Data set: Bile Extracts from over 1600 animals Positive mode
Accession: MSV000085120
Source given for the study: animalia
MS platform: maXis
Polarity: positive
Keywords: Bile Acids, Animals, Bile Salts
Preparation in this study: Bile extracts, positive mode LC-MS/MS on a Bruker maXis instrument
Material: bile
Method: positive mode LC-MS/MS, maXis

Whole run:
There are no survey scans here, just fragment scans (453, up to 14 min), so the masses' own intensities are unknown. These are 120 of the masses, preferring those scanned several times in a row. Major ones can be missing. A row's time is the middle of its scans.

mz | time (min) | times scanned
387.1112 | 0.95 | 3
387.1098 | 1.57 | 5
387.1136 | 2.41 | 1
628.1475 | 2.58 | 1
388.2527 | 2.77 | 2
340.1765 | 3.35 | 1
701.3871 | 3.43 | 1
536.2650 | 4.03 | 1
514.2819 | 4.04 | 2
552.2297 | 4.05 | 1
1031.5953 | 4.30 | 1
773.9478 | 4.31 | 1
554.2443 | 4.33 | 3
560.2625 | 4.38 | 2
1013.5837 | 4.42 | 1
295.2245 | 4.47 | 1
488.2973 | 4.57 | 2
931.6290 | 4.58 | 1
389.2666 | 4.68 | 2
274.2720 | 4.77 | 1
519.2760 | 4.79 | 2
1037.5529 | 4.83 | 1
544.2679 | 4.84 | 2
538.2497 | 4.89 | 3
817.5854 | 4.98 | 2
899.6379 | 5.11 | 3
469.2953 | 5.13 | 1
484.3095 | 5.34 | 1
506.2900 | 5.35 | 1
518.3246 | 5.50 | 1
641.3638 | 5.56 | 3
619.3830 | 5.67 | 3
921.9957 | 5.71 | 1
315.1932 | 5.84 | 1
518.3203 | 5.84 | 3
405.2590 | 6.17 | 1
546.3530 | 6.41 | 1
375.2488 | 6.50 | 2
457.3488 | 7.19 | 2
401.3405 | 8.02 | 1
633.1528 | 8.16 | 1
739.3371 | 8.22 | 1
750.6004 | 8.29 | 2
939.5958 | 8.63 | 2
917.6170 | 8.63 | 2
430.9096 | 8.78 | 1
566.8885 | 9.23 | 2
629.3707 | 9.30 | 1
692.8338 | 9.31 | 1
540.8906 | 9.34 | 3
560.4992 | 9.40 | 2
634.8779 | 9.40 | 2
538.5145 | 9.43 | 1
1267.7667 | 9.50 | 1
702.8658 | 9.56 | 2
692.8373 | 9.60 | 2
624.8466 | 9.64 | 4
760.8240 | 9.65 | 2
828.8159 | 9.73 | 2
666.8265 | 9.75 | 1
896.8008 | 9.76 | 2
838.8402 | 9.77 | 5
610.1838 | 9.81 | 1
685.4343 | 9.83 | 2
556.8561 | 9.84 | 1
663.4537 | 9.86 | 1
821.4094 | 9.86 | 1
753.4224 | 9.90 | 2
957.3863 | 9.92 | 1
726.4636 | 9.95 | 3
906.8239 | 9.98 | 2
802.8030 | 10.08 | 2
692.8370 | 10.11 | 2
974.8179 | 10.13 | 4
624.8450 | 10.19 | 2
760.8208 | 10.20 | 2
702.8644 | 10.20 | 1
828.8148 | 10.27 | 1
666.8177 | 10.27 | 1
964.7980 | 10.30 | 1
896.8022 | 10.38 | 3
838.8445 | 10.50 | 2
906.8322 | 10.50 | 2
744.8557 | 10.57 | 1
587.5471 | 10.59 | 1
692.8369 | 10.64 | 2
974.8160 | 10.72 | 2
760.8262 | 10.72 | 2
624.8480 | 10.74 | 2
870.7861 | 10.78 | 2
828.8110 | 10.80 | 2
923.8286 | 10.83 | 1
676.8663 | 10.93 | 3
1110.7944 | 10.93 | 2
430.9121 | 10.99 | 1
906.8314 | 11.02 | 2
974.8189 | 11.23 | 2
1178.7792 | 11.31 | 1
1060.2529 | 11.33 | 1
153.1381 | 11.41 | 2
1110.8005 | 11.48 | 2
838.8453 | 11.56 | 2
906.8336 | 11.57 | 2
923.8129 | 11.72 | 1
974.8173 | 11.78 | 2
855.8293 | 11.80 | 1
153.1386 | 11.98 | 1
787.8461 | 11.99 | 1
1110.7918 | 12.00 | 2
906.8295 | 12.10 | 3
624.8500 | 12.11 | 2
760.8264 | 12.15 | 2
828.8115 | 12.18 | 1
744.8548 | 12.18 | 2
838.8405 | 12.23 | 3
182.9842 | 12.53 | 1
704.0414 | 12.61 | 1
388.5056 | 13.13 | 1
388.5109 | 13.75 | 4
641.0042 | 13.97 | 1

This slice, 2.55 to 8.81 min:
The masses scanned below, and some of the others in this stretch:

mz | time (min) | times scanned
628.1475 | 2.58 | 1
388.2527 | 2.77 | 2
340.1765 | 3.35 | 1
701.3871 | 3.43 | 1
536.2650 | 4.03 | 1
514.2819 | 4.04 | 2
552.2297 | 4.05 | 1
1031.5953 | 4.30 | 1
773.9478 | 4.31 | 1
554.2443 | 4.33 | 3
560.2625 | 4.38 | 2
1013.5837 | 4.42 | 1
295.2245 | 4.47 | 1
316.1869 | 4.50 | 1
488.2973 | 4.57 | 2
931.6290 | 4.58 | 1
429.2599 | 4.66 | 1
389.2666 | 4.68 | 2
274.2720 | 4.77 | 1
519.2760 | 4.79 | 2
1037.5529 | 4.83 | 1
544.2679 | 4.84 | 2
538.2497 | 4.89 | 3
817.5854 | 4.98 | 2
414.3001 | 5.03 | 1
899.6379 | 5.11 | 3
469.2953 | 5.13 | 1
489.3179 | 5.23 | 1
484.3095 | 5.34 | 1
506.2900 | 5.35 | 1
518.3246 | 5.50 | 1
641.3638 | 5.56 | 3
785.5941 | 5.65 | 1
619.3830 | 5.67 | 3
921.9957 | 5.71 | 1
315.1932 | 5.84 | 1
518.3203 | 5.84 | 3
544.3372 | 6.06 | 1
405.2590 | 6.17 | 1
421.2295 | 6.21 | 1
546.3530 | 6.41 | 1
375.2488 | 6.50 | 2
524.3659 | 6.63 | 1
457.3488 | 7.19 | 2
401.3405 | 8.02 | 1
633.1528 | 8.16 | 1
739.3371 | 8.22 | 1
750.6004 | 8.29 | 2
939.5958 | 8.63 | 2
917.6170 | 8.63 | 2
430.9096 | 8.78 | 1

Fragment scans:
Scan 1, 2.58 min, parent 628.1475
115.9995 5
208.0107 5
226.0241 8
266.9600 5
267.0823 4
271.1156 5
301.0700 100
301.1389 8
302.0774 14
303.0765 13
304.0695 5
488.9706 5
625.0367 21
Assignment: Tentative formulas, best first: C26H30NO17+, score 0.23.

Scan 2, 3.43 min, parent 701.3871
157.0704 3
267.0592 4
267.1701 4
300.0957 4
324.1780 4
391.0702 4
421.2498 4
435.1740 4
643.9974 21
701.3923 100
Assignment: Ion formula probably C30H62NaO16+. Another ion of the same compound would help confirm this.

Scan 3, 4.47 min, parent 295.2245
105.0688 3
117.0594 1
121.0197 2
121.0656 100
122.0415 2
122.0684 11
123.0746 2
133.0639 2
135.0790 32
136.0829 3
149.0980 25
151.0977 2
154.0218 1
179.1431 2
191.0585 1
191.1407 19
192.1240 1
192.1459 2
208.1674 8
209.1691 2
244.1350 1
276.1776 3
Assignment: Ion formula probably C18H31O3+. This scan alone may not settle the call. Confidence 0.77.
Fragment ions: m/z 121.0656 C8H9O+; m/z 135.0790 C9H11O+; m/z 191.1407 C13H19O+

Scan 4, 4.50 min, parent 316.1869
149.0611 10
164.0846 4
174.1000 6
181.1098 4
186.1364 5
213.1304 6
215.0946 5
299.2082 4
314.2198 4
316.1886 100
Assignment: Best structure, with high confidence: Embutramide, CCC(CC)(CNC(=O)CCCO)c1cccc(OC)c1 (C17H27NO3, [M+Na]+). Confidence 0.91. Likely class: Benzene and substituted derivatives. Another ion of the same compound would help confirm this.
Fragment ions: m/z 149.0611 C9H9O2+; m/z 316.1886 precursor

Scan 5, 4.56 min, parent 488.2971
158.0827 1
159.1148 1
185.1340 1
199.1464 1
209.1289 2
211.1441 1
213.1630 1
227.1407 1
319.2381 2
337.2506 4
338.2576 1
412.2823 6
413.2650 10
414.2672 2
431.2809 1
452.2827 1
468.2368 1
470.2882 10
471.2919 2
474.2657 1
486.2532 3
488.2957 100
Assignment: [M+Na]+ of C26H43NO6; best candidate, uncertain: glycocholic acid, CC(CCC(=O)NCC(=O)O)C1CCC2C3C(O)CC4CC(O)CCC4(C)C3CC(O)C12C. Confidence 0.63. Likely class: Steroids and steroid derivatives.
Fragment ions: m/z 158.0827 C7H12NO3+; m/z 185.1340 C14H17+; m/z 413.2650 C24H38NaO4+ (loss of C2H5NO2); m/z 470.2882 C26H41NNaO5+ (loss of H2O); m/z 488.2957 precursor
Candidates for C26H43NO6 [M+Na]+, with the chance of each: glycocholic acid, CC(CCC(=O)NCC(=O)O)C1CCC2C3C(O)CC4CC(O)CCC4(C)C3CC(O)C12C 63%; CC(CCC(=O)NCC(=O)O)C1CCC2C3(O)CCC4CC(O)CCC4(C)C3CC(O)C12C 4%; something else 33%

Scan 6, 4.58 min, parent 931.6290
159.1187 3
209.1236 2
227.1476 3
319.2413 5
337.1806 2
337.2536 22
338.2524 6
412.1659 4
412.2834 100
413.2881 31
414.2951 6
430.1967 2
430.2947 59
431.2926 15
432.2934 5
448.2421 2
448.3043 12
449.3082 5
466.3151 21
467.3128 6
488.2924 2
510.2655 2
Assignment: Elutes with scan 5, and the two masses fit one molecule, C26H43NO6, as [M+Na]+ there and [2M+H]+ here. That would make the ion C52H87N2O12+.
Fragment ions: m/z 319.2413 C24H31+; m/z 337.2536 C24H33O+; m/z 338.2524 C16H36NO6+; m/z 412.2834 C26H38NO3+; m/z 430.2947 C26H40NO4+

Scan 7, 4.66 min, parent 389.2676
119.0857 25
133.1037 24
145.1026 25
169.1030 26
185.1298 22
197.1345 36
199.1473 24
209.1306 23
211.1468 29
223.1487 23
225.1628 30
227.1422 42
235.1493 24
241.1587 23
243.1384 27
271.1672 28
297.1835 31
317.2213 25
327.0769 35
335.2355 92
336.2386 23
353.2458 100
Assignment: Ion formula C24H37O4+; adduct and structure open. Confidence 0.99. Likely class: Steroids and steroid derivatives.
Fragment ions: m/z 119.0857 C9H11+; m/z 145.1026 C11H13+; m/z 199.1473 C15H19+; m/z 209.1306 C16H17+; m/z 211.1468 C16H19+; m/z 225.1628 C17H21+; m/z 227.1422 C16H19O+; m/z 241.1587 C17H21O+; m/z 243.1384 C16H19O2+; m/z 271.1672 C18H23O2+; m/z 335.2355 C24H31O+ (loss of 3 H2O); m/z 353.2458 C24H33O2+ (loss of 2 H2O)

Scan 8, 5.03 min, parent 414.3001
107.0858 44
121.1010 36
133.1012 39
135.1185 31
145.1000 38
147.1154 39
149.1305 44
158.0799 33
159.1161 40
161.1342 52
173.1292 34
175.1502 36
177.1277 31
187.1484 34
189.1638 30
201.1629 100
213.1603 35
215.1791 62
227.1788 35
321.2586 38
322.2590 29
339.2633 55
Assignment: Ion formula C26H40NO3+; adduct and structure open. Confidence 1.00. Likely class: Steroids and steroid derivatives. Possibly formed in the source.
Fragment ions: m/z 107.0858 C8H11+; m/z 121.1010 C9H13+; m/z 133.1012 C10H13+; m/z 145.1000 C11H13+; m/z 147.1154 C11H15+; m/z 149.1305 C11H17+; m/z 158.0799 C7H12NO3+; m/z 159.1161 C12H15+; m/z 177.1277 C12H17O+; m/z 187.1484 C14H19+; m/z 189.1638 C14H21+; m/z 201.1629 C15H21+; m/z 215.1791 C16H23+; m/z 227.1788 C17H23+; m/z 321.2586 C24H33+ (loss of C2H7NO3)

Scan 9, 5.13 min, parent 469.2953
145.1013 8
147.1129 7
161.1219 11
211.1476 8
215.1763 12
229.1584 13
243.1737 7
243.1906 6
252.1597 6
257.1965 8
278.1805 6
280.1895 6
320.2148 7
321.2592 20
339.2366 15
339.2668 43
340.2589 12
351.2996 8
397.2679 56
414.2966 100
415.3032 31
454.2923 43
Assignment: Ion formula C27H42NaO5+; adduct and structure open. Another ion of the same compound would help confirm this. Much of the strong signal is not assigned to this ion.

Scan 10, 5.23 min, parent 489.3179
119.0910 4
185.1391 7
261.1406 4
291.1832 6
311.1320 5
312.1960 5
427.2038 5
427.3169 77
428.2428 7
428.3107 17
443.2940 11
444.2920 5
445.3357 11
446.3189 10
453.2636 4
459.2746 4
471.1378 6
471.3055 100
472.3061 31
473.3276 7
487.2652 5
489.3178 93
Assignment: Ion C27H46NaO6+, likely [M+Na]+ of C27H46O6; structure open. This scan alone may not settle the call. Confidence 0.92.
Fragment ions: m/z 291.1832 C14H27O6+; m/z 427.3169 C26H44NaO3+ (loss of CH2O3); m/z 459.2746 C25H40NaO6+ (loss of C2H6); m/z 471.3055 C27H44NaO5+ (loss of H2O); m/z 489.3178 precursor
Candidates for C27H46O6 [M+Na]+, with the chance of each: CC(CCC(O)C(C)C(=O)O)C1CCC2C3C(O)CC4CC(O)CCC4(C)C3CC(O)C12C 7%; CC(CCCC(C)(O)C(=O)O)C1CCC2C3C(O)CC4CC(O)CCC4(C)C3CC(O)C12C 5%; something else 88%

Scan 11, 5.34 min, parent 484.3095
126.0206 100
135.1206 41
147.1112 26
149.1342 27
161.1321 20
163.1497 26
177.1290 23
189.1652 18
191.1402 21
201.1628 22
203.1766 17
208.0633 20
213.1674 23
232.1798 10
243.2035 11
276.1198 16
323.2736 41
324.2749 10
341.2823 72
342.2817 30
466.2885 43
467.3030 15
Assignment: [M+H]+ of C26H45NO5S; best candidate, uncertain: Taurolithocholic acid, CC(CCC(=O)NCCS(=O)(=O)O)C1CCC2C3CCC4CC(O)CCC4(C)C3CCC12C. Confidence 0.54. Likely class: Steroids and steroid derivatives.
Fragment ions: m/z 126.0206 C2H8NO3S+; m/z 161.1321 C12H17+; m/z 163.1497 C12H19+; m/z 201.1628 C15H21+; m/z 208.0633 C7H14NO4S+; m/z 213.1674 C13H25S+; m/z 341.2823 C24H37O+
Candidates for C26H45NO5S [M+H]+, with the chance of each: Taurolithocholic acid, CC(CCC(=O)NCCS(=O)(=O)O)C1CCC2C3CCC4CC(O)CCC4(C)C3CCC12C 54%; CC(CCC(=O)NCCS(=O)(=O)O)C1CCC2C3CCC4CC(O)CCC4(C)C3CC(C)C12 4%; something else 42%

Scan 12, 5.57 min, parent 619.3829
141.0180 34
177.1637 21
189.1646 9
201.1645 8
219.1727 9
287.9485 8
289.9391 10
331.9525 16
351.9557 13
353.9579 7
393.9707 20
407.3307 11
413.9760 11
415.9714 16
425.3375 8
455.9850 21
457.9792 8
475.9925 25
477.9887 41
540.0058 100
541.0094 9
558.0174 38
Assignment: Ion formula probably C35H55O9+. Much of the strong signal is not assigned to this ion.

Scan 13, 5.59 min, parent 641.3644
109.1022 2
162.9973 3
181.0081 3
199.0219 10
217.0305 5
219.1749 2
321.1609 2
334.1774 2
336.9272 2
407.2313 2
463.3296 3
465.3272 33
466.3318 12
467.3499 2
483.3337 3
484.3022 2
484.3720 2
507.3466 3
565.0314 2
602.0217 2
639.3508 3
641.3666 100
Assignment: Ion C35H54NaO9+, likely [M+Na]+ of C35H54O9; structure open.

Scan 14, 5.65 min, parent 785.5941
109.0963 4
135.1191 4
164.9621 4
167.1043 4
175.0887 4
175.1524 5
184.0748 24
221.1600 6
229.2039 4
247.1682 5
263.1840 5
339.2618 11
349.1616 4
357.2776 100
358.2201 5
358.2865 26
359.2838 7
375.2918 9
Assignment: Ion formula C48H81O8+; adduct and structure open. Confidence 0.99. Likely class: Steroids and steroid derivatives.
Fragment ions: m/z 247.1682 C16H23O2+; m/z 263.1840 C13H27O5+; m/z 357.2776 C24H37O2+; m/z 375.2918 C24H39O3+

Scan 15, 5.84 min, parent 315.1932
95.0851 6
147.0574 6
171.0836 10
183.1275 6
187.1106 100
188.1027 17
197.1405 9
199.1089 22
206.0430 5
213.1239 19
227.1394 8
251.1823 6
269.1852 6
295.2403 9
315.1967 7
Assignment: Ion formula C18H28NaO3+; adduct and structure open. Another ion of the same compound would help confirm this. Confidence 0.97.
Fragment ions: m/z 95.0851 C7H11+; m/z 199.1089 C12H16NaO+; m/z 213.1239 C13H18NaO+; m/z 227.1394 C14H20NaO+ (loss of C4H8O2); m/z 269.1852 C17H26NaO+ (loss of CH2O2)

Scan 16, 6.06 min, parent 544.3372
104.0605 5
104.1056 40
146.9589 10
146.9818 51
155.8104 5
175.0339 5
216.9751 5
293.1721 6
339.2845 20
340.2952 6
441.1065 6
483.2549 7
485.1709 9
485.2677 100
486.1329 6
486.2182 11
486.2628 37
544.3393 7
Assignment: Ion C26H52NNaO7P+, likely [M+Na]+ of C26H52NO7P; structure open. Confidence 0.94. Likely class: Glycerophospholipids.
Fragment ions: m/z 104.1056 C5H14NO+; m/z 146.9818 C2H5NaO4P+; m/z 485.2677 C23H43NaO7P+ (loss of C3H9N); m/z 486.2628 C22H42NNaO7P+ (loss of C4H10); m/z 544.3393 precursor

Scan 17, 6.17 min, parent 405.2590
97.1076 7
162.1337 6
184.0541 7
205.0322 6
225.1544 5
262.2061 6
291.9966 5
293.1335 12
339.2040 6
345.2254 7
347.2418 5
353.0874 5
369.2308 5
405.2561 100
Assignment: Ion formula probably C22H38NaO5+. Another ion of the same compound would help confirm this.

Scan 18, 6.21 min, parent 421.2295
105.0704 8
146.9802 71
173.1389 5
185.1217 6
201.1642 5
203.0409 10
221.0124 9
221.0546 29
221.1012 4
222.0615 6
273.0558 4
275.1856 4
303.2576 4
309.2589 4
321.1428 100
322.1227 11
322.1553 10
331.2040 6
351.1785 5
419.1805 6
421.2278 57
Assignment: [M+Na]+ of C18H39O7P; best candidate, uncertain: Tri(butoxyethyl)phosphate, CCCCOCCOP(=O)(OCCOCCCC)OCCOCCCC. Confidence 0.64. Likely class: Organic phosphoric acids and derivatives.
Fragment ions: m/z 105.0704 C8H9+; m/z 146.9802 C2H5NaO4P+; m/z 201.1642 C15H21+; m/z 321.1428 C12H27NaO6P+; m/z 421.2278 precursor
Candidates for C18H39O7P [M+Na]+, with the chance of each: Tri(butoxyethyl)phosphate, CCCCOCCOP(=O)(OCCOCCCC)OCCOCCCC 69%; something else 31%

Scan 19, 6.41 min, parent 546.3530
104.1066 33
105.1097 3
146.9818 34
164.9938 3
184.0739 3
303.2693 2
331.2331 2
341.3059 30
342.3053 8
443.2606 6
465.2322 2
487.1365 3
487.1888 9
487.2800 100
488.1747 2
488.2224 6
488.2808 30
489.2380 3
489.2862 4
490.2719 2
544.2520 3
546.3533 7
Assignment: Tentatively the lipid LPC 18:0 (C26H54NO7P, [M+Na]+). Confidence 0.53.
Fragment ions: m/z 104.1066 C5H14NO+; m/z 146.9818 C2H5NaO4P+; m/z 341.3059 C21H41O3+; m/z 487.2800 C23H45NaO7P+ (loss of C3H9N); m/z 546.3533 precursor

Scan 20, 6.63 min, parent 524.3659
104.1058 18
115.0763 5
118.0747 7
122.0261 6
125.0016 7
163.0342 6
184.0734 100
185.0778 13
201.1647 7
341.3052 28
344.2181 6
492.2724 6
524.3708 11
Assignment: Ion formula C26H55NO7P+; adduct and structure open. Confidence 1.00. Likely class: Glycerophospholipids.
Fragment ions: m/z 104.1058 C5H14NO+; m/z 115.0763 C6H11O2+; m/z 201.1647 C15H21+; m/z 341.3052 C21H41O3+; m/z 344.2181 C14H35NO6P+; m/z 524.3708 precursor

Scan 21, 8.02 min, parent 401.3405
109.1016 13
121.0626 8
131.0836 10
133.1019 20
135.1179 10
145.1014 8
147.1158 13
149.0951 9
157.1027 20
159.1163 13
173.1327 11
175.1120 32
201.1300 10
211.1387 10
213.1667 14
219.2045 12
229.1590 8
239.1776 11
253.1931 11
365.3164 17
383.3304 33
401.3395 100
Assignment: Ion formula C27H45O2+; adduct and structure open. Confidence 1.00. Likely class: Steroids and steroid derivatives.
Fragment ions: m/z 109.1016 C8H13+; m/z 131.0836 C10H11+; m/z 133.1019 C10H13+; m/z 135.1179 C10H15+; m/z 145.1014 C11H13+; m/z 147.1158 C11H15+; m/z 149.0951 C10H13O+; m/z 157.1027 C12H13+; m/z 159.1163 C12H15+; m/z 173.1327 C13H17+; m/z 175.1120 C12H15O+; m/z 229.1590 C16H21O+; m/z 365.3164 C27H41+ (loss of 2 H2O); m/z 383.3304 C27H43O+ (loss of H2O); m/z 401.3395 precursor
Candidates for C27H44O2 [M+H]+, with the chance of each: 7-Oxocholesterol, CC(C)CCCC(C)C1CCC2C3C(=O)C=C4CC(O)CCC4(C)C3CCC12C 28%; alfacalcidol, C=C1C(=CC=C2CCCC3(C)C2CCC3C(C)CCCC(C)C)CC(O)CC1O 8%; CC(C)CCCC(C)C1C2OC2C2C3CC=C4CC(O)CCC4(C)C3CCC12C 3%; something else 61%

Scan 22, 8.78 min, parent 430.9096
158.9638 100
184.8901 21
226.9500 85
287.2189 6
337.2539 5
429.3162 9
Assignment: Reads as inorganic or metal-containing ion. Confidence 0.80.

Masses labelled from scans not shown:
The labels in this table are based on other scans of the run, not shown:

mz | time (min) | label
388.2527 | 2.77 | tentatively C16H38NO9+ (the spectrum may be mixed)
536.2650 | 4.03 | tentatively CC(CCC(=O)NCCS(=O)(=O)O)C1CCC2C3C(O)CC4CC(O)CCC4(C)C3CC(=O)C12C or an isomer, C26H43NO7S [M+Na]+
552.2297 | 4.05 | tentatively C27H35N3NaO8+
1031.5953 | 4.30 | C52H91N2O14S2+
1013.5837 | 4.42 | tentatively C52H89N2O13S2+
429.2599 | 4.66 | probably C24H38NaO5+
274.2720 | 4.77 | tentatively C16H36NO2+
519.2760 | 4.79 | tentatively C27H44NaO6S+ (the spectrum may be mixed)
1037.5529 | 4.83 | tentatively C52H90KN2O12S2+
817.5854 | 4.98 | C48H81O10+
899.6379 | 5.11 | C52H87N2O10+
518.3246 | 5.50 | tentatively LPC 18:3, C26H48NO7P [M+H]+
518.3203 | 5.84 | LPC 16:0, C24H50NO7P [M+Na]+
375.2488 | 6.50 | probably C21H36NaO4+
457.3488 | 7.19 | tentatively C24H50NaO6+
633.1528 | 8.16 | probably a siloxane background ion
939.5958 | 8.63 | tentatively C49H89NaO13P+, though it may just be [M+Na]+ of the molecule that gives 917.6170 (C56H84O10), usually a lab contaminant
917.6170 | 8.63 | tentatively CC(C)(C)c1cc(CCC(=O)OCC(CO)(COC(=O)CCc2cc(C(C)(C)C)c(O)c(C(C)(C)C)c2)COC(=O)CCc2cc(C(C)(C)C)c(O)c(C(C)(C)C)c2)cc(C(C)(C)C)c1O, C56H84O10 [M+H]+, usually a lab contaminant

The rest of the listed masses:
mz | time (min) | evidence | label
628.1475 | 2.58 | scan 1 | unknown
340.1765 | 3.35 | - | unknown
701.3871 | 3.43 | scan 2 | tentatively C30H62NaO16+
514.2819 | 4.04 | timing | probably [M+H]+ of the molecule that gives 536.2650 (C26H43NO7S)
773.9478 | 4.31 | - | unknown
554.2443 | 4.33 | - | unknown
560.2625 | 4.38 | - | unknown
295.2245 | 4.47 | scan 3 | tentatively C18H31O3+
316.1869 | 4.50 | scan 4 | likely Embutramide, C17H27NO3 [M+Na]+
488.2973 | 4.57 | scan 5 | tentatively glycocholic acid, C26H43NO6 [M+Na]+
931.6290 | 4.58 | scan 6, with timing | probably [2M+H]+ of the molecule that gives 488.2973 (tentatively glycocholic acid)
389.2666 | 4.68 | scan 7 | C24H37O4+
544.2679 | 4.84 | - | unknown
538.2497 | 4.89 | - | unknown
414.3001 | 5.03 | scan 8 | C26H40NO3+
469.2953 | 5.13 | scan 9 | probably C27H42NaO5+ (the spectrum may be mixed)
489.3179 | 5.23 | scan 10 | probably C27H46O6 [M+Na]+
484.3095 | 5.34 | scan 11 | tentatively Taurolithocholic acid, C26H45NO5S [M+H]+
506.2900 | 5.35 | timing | probably [M+Na]+ of the molecule that gives 484.3095 (tentatively Taurolithocholic acid)
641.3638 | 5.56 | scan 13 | probably C35H54O9 [M+Na]+
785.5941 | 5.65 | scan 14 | C48H81O8+
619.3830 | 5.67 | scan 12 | tentatively C35H55O9+ (the spectrum may be mixed)
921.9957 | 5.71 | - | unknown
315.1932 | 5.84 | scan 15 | probably C18H28NaO3+
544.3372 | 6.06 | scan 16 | probably C26H52NO7P [M+Na]+
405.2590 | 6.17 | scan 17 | tentatively C22H38NaO5+
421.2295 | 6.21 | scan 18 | tentatively Tri(butoxyethyl)phosphate, C18H39O7P [M+Na]+, usually a lab contaminant
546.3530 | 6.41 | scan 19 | tentatively LPC 18:0, C26H54NO7P [M+Na]+
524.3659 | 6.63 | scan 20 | C26H55NO7P+
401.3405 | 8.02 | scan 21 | C27H45O2+
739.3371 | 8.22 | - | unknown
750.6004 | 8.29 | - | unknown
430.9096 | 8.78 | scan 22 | probably an inorganic or metal-containing ion

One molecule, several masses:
- At 4.03 min, 2 masses probably come from one molecule, tentatively CC(CCC(=O)NCCS(=O)(=O)O)C1CCC2C3C(O)CC4CC(O)CCC4(C)C3CC(=O)C12C or an isomer (C26H43NO7S): 536.2650 [M+Na]+ and 514.2819 [M+H]+.
- At 4.57 min, 2 masses probably come from one molecule, tentatively glycocholic acid (C26H43NO6): 488.2973 [M+Na]+ and 931.6290 [2M+H]+.
- At 5.34 min, 2 masses probably come from one molecule, tentatively Taurolithocholic acid (C26H45NO5S): 484.3095 [M+H]+ and 506.2900 [M+Na]+.